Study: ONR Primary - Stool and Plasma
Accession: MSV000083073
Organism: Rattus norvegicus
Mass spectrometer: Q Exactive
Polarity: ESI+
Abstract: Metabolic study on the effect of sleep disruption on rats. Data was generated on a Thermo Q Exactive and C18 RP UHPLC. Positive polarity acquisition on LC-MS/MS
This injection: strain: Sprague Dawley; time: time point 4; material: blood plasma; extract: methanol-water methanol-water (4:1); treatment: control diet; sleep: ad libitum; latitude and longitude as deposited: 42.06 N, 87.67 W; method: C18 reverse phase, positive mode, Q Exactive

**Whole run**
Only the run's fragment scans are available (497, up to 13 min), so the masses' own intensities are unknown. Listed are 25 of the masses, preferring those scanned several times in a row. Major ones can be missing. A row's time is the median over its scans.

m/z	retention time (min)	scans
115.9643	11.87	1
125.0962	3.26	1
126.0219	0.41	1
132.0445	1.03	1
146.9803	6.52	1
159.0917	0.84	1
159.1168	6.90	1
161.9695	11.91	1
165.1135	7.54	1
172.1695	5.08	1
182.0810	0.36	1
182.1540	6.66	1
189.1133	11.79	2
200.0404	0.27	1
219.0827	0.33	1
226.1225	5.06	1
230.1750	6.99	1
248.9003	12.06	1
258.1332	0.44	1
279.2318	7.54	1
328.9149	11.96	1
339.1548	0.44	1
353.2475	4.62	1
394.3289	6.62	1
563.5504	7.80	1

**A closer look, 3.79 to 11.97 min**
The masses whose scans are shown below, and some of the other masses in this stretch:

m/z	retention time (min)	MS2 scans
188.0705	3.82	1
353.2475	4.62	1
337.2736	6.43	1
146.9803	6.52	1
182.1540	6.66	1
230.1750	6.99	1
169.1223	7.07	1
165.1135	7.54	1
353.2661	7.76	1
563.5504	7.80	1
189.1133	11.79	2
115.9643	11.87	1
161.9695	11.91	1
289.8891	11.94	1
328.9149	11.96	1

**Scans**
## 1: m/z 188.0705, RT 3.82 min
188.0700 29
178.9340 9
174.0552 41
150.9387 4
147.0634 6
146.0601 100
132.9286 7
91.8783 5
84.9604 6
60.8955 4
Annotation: Composition C11H10NO2+; not identified further. This scan alone may not settle the call.
Peaks: 188.0700 C11H10NO2+ precursor; 174.0552 C10H8NO2+; 146.0601 C9H8NO+

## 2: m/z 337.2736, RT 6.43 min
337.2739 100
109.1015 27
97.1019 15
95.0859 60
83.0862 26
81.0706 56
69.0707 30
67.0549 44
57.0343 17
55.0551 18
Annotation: Probably MG 18:2, C21H38O4, as [M+H-H2O]+.
Peaks: 337.2739 C21H37O3+ precursor; 109.1015 C8H13+; 97.1019 C7H13+; 95.0859 C7H11+; 83.0862 C6H11+; 81.0706 C6H9+; 69.0707 C5H9+; 67.0549 C5H7+; 57.0343 C3H5O+; 55.0551 C4H7+

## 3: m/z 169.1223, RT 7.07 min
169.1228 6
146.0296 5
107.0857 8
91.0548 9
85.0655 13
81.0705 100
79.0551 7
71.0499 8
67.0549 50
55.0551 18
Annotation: Composition C10H17O2+; not identified further. This scan alone may not settle the call.
Peaks: 169.1228 C10H17O2+ precursor; 107.0857 C8H11+; 91.0548 C7H7+; 85.0655 C5H9O+; 81.0705 C6H9+; 79.0551 C6H7+; 71.0499 C4H7O+; 67.0549 C5H7+; 55.0551 C4H7+

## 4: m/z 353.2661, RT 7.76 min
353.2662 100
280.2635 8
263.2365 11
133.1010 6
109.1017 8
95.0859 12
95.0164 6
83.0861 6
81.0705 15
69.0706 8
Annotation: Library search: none. No confident formula. By mass alone: 133.1010 C10H13+, 109.1017 C8H13+, 95.0859 C7H11+, 83.0861 C6H11+, 81.0705 C6H9+.

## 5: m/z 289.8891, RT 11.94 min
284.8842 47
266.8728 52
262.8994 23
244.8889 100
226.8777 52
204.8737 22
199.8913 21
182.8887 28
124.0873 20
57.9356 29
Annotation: Likely inorganic or metal-containing ion.

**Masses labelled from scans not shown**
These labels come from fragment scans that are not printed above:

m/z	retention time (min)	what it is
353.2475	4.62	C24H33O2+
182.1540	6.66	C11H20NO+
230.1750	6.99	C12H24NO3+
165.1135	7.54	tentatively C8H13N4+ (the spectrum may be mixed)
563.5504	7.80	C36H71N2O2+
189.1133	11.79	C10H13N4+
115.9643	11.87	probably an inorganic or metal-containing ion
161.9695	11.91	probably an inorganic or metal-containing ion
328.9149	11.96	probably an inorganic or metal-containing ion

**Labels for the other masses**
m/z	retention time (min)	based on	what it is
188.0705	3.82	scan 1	probably C11H10NO2+
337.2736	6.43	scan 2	likely MG 18:2, C21H38O4 [M+H-H2O]+
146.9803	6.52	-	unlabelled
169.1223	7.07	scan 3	probably C10H17O2+
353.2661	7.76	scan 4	unlabelled
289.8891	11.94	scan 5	probably an inorganic or metal-containing ion